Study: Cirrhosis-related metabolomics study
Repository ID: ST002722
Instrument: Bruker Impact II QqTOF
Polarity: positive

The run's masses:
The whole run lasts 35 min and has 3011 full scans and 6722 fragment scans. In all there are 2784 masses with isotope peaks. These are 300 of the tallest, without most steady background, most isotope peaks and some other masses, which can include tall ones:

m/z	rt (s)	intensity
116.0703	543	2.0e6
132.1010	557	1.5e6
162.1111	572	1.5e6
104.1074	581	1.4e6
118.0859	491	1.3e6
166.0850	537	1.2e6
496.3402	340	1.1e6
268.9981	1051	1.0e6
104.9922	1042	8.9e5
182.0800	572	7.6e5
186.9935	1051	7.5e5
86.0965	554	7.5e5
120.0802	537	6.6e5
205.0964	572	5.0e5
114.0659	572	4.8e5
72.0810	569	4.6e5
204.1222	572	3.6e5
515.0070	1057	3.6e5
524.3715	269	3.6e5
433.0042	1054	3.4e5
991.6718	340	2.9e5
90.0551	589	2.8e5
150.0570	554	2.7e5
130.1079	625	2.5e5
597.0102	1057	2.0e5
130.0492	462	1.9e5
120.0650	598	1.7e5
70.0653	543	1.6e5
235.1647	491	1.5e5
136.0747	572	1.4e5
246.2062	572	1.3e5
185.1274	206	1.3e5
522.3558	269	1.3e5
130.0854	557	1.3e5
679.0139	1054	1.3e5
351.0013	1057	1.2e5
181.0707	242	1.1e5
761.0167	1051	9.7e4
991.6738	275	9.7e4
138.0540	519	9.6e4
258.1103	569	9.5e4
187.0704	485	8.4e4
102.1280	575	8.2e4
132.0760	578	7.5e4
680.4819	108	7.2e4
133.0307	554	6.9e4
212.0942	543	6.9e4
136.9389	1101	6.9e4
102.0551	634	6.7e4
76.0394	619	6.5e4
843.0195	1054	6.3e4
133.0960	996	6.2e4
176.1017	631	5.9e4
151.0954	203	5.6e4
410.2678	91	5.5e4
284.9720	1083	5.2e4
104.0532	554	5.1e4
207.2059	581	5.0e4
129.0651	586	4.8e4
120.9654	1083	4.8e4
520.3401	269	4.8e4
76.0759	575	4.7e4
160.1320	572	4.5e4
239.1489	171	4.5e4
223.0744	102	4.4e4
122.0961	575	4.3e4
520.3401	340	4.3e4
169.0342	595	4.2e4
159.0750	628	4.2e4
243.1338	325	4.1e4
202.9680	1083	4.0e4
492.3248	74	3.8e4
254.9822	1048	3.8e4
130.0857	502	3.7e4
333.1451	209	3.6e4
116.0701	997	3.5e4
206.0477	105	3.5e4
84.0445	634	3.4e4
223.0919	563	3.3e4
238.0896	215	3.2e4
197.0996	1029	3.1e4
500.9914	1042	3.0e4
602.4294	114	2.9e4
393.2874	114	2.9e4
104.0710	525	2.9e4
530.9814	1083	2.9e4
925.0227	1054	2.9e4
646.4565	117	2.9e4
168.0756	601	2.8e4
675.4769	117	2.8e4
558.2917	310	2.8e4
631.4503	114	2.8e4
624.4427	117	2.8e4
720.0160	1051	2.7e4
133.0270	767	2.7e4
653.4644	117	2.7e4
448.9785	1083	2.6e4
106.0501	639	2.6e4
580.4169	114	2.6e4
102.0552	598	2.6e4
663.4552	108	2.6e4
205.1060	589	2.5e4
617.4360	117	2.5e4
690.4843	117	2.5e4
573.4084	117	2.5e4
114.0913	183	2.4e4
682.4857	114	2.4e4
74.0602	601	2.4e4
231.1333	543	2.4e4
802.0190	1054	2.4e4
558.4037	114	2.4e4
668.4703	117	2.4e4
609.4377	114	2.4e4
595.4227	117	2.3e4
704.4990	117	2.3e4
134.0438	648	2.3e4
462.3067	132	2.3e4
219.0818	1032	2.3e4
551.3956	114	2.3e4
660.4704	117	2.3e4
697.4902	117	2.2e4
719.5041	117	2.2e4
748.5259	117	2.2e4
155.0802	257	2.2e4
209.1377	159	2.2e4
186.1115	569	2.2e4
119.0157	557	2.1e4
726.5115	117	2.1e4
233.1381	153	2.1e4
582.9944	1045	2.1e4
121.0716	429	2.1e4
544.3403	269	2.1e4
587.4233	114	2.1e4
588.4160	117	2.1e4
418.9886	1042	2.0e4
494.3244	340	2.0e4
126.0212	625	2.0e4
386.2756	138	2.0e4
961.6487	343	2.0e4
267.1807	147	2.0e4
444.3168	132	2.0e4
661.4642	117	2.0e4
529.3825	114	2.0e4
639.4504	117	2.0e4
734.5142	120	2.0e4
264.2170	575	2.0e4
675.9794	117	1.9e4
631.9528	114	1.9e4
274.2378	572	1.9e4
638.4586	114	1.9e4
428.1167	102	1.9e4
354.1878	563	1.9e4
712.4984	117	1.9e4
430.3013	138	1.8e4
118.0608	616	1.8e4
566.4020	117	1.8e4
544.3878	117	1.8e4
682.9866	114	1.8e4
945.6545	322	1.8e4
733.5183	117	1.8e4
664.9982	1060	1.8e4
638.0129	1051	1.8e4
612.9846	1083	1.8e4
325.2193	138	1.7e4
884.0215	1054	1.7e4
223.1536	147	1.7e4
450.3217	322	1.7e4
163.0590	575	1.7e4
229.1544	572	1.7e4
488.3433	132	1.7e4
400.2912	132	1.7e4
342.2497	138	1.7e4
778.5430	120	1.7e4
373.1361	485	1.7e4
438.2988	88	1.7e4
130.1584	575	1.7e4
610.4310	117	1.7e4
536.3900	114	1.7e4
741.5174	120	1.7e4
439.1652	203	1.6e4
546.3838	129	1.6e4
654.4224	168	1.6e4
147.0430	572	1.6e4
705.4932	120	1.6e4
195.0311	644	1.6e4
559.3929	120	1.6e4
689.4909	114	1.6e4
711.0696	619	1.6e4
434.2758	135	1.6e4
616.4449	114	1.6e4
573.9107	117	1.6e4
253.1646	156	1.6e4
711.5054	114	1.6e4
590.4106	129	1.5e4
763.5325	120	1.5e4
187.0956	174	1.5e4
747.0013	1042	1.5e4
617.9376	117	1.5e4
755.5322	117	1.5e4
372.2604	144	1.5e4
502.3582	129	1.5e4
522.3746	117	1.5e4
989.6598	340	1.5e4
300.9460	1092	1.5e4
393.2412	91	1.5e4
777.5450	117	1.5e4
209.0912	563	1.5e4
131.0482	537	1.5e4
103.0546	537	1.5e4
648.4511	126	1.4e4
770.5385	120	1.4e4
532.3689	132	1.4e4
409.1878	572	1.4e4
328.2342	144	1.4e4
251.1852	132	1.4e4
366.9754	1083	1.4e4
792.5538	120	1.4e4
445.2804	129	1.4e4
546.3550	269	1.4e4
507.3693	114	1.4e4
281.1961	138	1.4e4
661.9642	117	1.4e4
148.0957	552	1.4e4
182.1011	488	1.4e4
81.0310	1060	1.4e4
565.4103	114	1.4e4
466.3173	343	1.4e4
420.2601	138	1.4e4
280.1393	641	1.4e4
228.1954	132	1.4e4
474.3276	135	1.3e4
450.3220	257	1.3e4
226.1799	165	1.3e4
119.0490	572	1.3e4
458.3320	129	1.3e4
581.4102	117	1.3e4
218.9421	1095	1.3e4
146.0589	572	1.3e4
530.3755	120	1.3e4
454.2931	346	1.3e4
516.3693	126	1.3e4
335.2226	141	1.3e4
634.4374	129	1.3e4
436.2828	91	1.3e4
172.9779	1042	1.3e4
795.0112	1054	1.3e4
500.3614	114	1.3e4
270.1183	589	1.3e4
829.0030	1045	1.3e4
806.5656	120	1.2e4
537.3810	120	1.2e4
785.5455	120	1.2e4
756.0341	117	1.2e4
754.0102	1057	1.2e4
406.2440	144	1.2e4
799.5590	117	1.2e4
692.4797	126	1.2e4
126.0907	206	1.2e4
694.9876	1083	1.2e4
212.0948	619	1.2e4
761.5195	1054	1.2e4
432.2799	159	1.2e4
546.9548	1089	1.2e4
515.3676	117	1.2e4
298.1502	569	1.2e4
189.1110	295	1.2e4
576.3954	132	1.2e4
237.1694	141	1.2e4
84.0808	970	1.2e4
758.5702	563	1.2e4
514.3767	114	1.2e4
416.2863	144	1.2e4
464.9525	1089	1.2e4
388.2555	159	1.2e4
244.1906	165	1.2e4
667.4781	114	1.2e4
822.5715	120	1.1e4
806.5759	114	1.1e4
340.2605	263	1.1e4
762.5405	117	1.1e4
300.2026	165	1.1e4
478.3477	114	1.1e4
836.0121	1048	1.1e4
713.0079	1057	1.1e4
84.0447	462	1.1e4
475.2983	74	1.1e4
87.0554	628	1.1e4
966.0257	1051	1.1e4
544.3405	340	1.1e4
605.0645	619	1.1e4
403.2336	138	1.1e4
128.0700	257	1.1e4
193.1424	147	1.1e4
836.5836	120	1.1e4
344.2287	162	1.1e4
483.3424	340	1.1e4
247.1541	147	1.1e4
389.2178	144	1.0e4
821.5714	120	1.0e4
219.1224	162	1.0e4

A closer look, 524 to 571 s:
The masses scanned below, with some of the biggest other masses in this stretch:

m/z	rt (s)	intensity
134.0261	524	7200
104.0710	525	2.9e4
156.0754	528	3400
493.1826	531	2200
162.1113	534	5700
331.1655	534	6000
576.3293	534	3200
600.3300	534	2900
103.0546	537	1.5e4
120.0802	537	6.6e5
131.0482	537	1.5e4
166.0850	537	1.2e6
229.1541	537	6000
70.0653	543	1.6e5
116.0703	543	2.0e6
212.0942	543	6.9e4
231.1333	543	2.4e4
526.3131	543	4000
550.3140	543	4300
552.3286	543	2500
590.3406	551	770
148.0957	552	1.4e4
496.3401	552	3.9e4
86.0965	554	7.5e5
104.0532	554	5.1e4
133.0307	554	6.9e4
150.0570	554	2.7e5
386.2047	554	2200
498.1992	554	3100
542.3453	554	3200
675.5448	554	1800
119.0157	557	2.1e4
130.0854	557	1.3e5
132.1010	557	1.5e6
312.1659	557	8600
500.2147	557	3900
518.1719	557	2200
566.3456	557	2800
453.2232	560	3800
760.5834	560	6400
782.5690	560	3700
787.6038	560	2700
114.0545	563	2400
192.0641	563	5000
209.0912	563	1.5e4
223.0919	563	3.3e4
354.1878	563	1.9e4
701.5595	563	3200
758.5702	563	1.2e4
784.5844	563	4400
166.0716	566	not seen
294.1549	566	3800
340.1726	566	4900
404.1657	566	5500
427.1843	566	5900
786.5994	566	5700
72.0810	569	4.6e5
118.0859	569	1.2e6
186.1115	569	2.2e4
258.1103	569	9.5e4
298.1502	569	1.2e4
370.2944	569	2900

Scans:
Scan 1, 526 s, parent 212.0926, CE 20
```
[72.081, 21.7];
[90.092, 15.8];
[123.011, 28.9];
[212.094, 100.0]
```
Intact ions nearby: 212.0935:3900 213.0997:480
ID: Composition C7H18NO4S+; not identified further. Class: Organic sulfonic acids and derivatives.
Fragment ions: 72.081 = C4H10N+ (C3H8O4S lost); 90.092 = C4H12NO+ (C3H6O3S lost); 123.011 = C3H7O3S+ (C4H11NO lost); 212.094 = C7H18NO4S+ precursor

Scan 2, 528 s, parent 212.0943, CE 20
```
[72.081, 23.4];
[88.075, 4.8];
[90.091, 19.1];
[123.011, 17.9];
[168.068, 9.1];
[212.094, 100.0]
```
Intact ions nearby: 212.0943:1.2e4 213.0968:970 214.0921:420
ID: Composition C7H18NO4S+; not identified further.
Fragment ions: 72.081 = C4H10N+ (C3H8O4S lost); 88.075 = C4H10NO+ (C3H8O3S lost); 90.091 = C4H12NO+ (C3H6O3S lost); 123.011 = C3H7O3S+ (C4H11NO lost); 168.068 = C5H14NO3S+ (C2H4O lost); 212.094 = C7H18NO4S+ precursor

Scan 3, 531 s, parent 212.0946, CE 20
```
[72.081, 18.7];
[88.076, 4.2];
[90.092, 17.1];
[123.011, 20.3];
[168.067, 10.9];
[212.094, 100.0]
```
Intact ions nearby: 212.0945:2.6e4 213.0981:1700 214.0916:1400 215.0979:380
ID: Composition C7H18NO4S+; not identified further. Class: Organic sulfonic acids and derivatives.
Fragment ions: 72.081 = C4H10N+ (C3H8O4S lost); 88.076 = C4H10NO+ (C3H8O3S lost); 90.092 = C4H12NO+ (C3H6O3S lost); 123.011 = C3H7O3S+ (C4H11NO lost); 212.094 = C7H18NO4S+ precursor

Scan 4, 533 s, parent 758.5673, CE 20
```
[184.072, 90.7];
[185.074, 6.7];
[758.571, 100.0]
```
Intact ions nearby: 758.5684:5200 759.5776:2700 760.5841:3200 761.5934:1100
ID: A weak lead: PC 34:2, C42H80NO8P, [M+H]+. This scan alone may not settle the call.
Fragment ions: 184.072 = C5H15NO4P+; 758.571 = C42H81NO8P+ precursor

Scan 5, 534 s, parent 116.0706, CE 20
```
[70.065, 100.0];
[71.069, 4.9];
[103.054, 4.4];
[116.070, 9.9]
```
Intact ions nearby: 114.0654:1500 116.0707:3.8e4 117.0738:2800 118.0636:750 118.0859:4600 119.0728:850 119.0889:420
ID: Composition C5H10NO2+; not identified further. Class: Carboxylic acids and derivatives. Possibly formed in the source.
Fragment ions: 70.065 = C4H8N+ (CH2O2 lost); 116.070 = C5H10NO2+ precursor

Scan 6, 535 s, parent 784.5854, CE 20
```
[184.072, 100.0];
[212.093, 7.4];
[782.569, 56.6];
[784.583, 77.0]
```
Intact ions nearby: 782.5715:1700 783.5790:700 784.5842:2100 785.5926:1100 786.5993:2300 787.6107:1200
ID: Ion C44H83NO8P+, likely [M+H]+ of C44H82NO8P; structure open.
Fragment ions: 184.072 = C5H15NO4P+; 212.093 = C10H14NO4+; 784.583 = C44H83NO8P+ precursor

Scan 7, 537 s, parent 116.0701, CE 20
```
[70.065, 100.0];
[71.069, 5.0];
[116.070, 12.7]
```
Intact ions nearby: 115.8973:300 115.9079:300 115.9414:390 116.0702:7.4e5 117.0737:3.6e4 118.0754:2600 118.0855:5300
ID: Composition C5H10NO2+; not identified further. Class: Carboxylic acids and derivatives. Possibly formed in the source.
Fragment ions: 70.065 = C4H8N+ (CH2O2 lost); 116.070 = C5H10NO2+ precursor

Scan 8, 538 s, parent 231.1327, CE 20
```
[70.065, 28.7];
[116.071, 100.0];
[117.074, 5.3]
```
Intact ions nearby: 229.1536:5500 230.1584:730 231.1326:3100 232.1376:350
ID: Composition C10H19N2O4+; not identified further.
Fragment ions: 70.065 = C4H8N+ (C6H11NO4 lost); 116.071 = C5H10NO2+ (C5H9NO2 lost)

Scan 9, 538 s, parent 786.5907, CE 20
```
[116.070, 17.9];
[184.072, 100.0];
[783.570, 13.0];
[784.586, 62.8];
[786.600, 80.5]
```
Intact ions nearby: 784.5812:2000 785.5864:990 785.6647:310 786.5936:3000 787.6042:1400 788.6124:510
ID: Tentative composition C44H85NO8P+. This scan alone may not settle the call.
Fragment ions: 116.070 = C5H10NO2+; 184.072 = C5H15NO4P+; 786.600 = C44H85NO8P+ precursor

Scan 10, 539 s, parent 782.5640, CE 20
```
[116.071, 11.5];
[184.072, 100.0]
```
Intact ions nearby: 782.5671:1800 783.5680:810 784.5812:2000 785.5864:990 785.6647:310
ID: A weak lead: PC 36:4, C44H80NO8P, [M+H]+.
Fragment ions: 116.071 = C5H10NO2+; 184.072 = C5H15NO4P+

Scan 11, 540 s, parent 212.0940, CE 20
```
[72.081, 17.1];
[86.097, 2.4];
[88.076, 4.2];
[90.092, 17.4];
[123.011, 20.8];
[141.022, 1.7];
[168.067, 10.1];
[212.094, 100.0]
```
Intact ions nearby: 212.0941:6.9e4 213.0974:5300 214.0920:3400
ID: Composition C7H18NO4S+; not identified further. Class: Organic sulfonic acids and derivatives.
Fragment ions: 72.081 = C4H10N+ (C3H8O4S lost); 86.097 = C5H12N+ (C2H6O4S lost); 88.076 = C4H10NO+ (C3H8O3S lost); 90.092 = C4H12NO+ (C3H6O3S lost); 123.011 = C3H7O3S+ (C4H11NO lost); 141.022 = C3H9O4S+ (C4H9N lost); 168.067 = C5H14NO3S+ (C2H4O lost); 212.094 = C7H18NO4S+ precursor

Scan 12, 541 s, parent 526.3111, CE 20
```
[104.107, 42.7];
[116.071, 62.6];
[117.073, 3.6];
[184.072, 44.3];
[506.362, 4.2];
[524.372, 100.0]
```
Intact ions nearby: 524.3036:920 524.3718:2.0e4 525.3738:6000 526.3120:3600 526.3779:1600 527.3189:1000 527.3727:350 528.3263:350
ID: Tentative composition C24H49NO9P+. The call may need more than this one scan.
Fragment ions: 104.107 = C5H14NO+; 116.071 = C5H10NO2+; 184.072 = C5H15NO4P+

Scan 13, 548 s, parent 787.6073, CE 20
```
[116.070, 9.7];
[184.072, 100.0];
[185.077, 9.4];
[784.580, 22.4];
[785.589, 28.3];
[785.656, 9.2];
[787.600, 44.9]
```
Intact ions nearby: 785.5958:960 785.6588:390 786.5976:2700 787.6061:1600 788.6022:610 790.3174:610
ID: Tentative composition C44H85NO8P+. What was isolated is the M+1 isotope of that ion.

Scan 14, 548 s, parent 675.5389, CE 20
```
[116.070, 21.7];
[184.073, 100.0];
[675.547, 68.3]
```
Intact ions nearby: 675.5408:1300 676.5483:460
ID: A weak lead: SM 32:1;O2, C37H75N2O6P, [M+H]+.
Fragment ions: 116.070 = C5H10NO2+; 184.073 = C5H15NO4P+; 675.547 = C37H76N2O6P+ precursor

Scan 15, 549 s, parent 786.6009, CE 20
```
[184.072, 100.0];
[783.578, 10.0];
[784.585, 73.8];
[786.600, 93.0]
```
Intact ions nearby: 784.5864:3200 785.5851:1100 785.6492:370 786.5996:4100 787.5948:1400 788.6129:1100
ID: Tentative composition C44H85NO8P+. Class: Glycerophospholipids.
Fragment ions: 184.072 = C5H15NO4P+; 786.600 = C44H85NO8P+ precursor

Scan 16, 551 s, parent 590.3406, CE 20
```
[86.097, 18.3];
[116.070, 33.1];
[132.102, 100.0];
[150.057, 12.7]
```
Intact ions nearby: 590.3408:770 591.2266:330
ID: Tentative composition C27H54NNaO9P+. This ion alone may not settle the call.
Fragment ions: 86.097 = C5H12N+; 116.070 = C5H10NO2+; 132.102 = C6H14NO2+

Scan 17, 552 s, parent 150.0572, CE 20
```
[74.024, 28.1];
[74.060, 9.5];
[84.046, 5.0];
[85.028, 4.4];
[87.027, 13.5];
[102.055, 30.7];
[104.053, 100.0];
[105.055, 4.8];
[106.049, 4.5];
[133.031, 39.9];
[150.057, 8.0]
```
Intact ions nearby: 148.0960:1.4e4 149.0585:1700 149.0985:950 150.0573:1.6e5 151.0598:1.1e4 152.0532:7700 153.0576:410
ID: Likely Methionine, CSCCC(N)C(=O)O (C5H11NO2S, [M+H]+). Class: Carboxylic acids and derivatives.
Fragment ions: 74.024 = C2H4NO2+ (C3H8S lost); 74.060 = C3H8NO+ (C2H4OS lost); 84.046 = C4H6NO+; 85.028 = C4H5O2+; 87.027 = C4H7S+ (CH5NO2 lost); 102.055 = C4H8NO2+ (CH4S lost); 104.053 = C4H10NS+ (CH2O2 lost); 133.031 = C5H9O2S+ (NH3 lost); 150.057 = C5H12NO2S+ precursor
Structure candidates for C5H11NO2S [M+H]+, most likely first: Methionine, CSCCC(N)C(=O)O, p=85%; not listed, p=15%

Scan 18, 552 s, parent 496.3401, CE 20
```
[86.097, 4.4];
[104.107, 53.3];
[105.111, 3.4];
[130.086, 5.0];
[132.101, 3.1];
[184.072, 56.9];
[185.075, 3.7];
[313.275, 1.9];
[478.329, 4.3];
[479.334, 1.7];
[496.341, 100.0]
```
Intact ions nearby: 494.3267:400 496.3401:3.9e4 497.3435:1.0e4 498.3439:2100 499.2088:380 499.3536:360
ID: Composition C24H51NO7P+; not identified further. Class: Glycerophospholipids.
Fragment ions: 86.097 = C5H12N+; 104.107 = C5H14NO+; 130.086 = C6H12NO2+; 132.101 = C6H14NO2+; 184.072 = C5H15NO4P+; 478.329 = C24H49NO6P+ (H2O lost); 496.341 = C24H51NO7P+ precursor

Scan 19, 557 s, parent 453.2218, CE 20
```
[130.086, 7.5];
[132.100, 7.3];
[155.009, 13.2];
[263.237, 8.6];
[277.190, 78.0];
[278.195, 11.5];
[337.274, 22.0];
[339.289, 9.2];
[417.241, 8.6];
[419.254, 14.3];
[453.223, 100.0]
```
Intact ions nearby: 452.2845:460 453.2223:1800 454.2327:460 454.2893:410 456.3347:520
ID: Ion C22H33N2O8+, likely [M+H]+ of C22H32N2O8; structure open. This scan alone may not settle the call.
Fragment ions: 130.086 = C6H12NO2+; 155.009 = C5H3N2O4+; 263.237 = C18H31O+ (C4H2N2O7 lost); 277.190 = C16H25N2O2+ (C6H8O6 lost); 453.223 = C22H33N2O8+ precursor
Structure candidates for C22H32N2O8 [M+H]+, most likely first: CNCCCC(C#N)(c1ccc(OC2OC(C(=O)O)C(O)C(O)C2O)c(OC)c1)C(C)C (in silico), p=10%; not listed, p=90%

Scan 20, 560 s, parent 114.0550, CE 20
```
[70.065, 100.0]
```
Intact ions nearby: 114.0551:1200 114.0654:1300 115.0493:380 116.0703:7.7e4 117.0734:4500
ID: Ion C5H8NO2+, likely [M+H]+ of C5H7NO2; structure open. The spectrum may be mixed.
Fragment ions: 70.065 = C4H8N+ (CO2 lost)
Structure candidates for C5H7NO2 [M+H]+, most likely first: 3,4-Dihydro-2H-pyrrole-5-carboxylic acid, O=C(O)C1=NCCC1, p=24%; 6-oxa-1-azabicyclo[3.2.0]heptan-7-one, O=C1OC2CCCN12, p=5%; not listed, p=71%

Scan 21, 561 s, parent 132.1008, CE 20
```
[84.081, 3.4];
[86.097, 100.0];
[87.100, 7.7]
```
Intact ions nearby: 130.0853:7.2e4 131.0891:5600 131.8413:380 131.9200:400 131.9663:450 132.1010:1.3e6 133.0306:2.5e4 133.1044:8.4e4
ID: [M+H]+ of C6H13NO2; a weak lead is Leucine, CC(C)CC(N)C(=O)O or something close to it. Class: Carboxylic acids and derivatives.
Fragment ions: 86.097 = C5H12N+ (CH2O2 lost)

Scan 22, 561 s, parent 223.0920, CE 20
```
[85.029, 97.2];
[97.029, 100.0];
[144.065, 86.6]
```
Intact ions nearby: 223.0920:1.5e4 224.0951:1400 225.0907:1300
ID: Tentative composition C7H15N2O6+.
Fragment ions: 85.029 = C4H5O2+ (C3H10N2O4 lost); 97.029 = C5H5O2+; 144.065 = C6H10NO3+ (CH5NO3 lost)
Structure candidates for C7H14N2O6 [M+H]+, most likely first: NC(=O)NC1OC(CO)C(O)C(O)C1O, p=33%; not listed, p=67%

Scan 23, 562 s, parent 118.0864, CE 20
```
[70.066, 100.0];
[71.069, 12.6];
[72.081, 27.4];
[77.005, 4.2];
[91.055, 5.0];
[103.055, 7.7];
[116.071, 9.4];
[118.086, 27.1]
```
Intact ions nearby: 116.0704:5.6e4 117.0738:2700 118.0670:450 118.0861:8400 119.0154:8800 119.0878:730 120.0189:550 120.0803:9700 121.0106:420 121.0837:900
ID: Composition C5H12NO2+; not identified further.
Fragment ions: 70.066 = C4H8N+ (CH4O2 lost); 72.081 = C4H10N+ (CH2O2 lost); 118.086 = C5H12NO2+ precursor

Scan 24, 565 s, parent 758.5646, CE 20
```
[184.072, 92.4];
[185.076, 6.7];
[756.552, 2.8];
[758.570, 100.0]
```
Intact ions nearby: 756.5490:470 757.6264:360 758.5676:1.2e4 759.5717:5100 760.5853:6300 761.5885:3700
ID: Likely the lipid PC 34:2 (C42H80NO8P, [M+H]+). This scan alone may not settle the call.
Fragment ions: 184.072 = C5H15NO4P+; 758.570 = C42H81NO8P+ precursor

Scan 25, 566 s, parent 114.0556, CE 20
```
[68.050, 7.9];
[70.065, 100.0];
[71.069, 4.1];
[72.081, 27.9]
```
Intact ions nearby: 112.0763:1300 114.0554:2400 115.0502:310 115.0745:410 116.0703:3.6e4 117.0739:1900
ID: Ion C5H8NO2+, likely [M+H]+ of C5H7NO2; structure open.
Fragment ions: 68.050 = C4H6N+ (CH2O2 lost); 70.065 = C4H8N+ (CO2 lost)
Structure candidates for C5H7NO2 [M+H]+, most likely first: 3,4-Dihydro-2H-pyrrole-5-carboxylic acid, O=C(O)C1=NCCC1, p=24%; 6-oxa-1-azabicyclo[3.2.0]heptan-7-one, O=C1OC2CCCN12, p=5%; not listed, p=71%

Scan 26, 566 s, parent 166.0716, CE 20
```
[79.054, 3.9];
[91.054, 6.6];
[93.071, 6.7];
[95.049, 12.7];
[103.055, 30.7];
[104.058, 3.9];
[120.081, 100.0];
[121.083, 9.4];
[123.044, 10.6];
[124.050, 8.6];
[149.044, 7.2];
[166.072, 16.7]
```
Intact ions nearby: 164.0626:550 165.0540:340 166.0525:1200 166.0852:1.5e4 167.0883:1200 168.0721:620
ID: Tentative composition C6H8N5O+. This scan alone may not settle the call. Some main peaks are unassigned, so the spectrum may be mixed.

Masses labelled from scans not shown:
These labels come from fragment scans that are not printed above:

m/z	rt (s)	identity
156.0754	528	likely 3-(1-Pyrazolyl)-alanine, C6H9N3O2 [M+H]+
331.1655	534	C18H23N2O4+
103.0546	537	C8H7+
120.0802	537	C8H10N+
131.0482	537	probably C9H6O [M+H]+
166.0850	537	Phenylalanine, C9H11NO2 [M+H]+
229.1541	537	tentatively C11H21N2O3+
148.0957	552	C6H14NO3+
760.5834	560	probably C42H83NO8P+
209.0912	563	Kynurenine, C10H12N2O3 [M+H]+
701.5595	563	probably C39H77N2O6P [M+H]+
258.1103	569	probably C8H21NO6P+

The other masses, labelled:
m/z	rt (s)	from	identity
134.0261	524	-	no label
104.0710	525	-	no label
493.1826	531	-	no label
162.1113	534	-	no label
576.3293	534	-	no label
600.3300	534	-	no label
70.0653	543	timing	probably an in-source fragment of the molecule that gives 116.0703 (C5H10NO2+)
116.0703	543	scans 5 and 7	C5H10NO2+
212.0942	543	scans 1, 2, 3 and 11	C7H18NO4S+
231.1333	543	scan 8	C10H19N2O4+
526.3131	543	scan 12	tentatively C24H49NO9P+
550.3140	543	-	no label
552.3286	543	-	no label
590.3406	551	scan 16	tentatively C27H54NNaO9P+
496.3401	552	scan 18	C24H51NO7P+
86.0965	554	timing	probably an in-source fragment of the molecule that gives 132.1010 (tentatively Leucine or an isomer)
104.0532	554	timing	probably an in-source fragment of the molecule that gives 150.0570 (likely Methionine)
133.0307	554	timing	probably [M+H-NH3]+ of the molecule that gives 150.0570 (likely Methionine)
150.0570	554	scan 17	likely Methionine, C5H11NO2S [M+H]+
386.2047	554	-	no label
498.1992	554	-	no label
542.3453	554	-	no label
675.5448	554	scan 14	tentatively SM 32:1;O2, C37H75N2O6P [M+H]+
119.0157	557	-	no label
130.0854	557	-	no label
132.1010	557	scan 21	tentatively Leucine or an isomer, C6H13NO2 [M+H]+
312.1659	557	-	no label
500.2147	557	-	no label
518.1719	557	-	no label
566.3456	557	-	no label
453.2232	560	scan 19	probably C22H32N2O8 [M+H]+
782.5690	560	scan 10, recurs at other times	tentatively PC 36:4, C44H80NO8P [M+H]+ (perhaps background, or a peak's tail)
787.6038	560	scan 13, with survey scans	probably an isotope peak of 786.5994
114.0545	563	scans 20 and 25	probably C5H7NO2 [M+H]+ (the spectrum may be mixed)
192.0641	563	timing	probably [M+H-NH3]+ of the molecule that gives 209.0912 (Kynurenine)
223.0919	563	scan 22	tentatively C7H15N2O6+
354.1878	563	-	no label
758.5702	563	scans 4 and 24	likely PC 34:2, C42H80NO8P [M+H]+
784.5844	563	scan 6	probably C44H82NO8P [M+H]+
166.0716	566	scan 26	tentatively C6H8N5O+ (the spectrum may be mixed) (not in the survey scan, so doubtful)
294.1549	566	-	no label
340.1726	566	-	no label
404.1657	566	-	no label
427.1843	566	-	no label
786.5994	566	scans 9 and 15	tentatively C44H85NO8P+
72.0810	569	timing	probably an in-source fragment of the molecule that gives 118.0859 (C5H12NO2+)
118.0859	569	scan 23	C5H12NO2+
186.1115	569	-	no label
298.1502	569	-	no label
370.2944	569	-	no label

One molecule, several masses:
- At 554 s, 3 masses probably come from one molecule, likely Methionine (C5H11NO2S): 150.0570 [M+H]+, 133.0307 [M+H-NH3]+ and 104.0532 fragment.
- At 557 s, 2 masses probably come from one molecule, tentatively Leucine or an isomer (C6H13NO2): 132.1010 [M+H]+ and 86.0965 fragment.
- At 563 s, 2 masses probably come from one molecule, Kynurenine (C10H12N2O3): 209.0912 [M+H]+ and 192.0641 [M+H-NH3]+.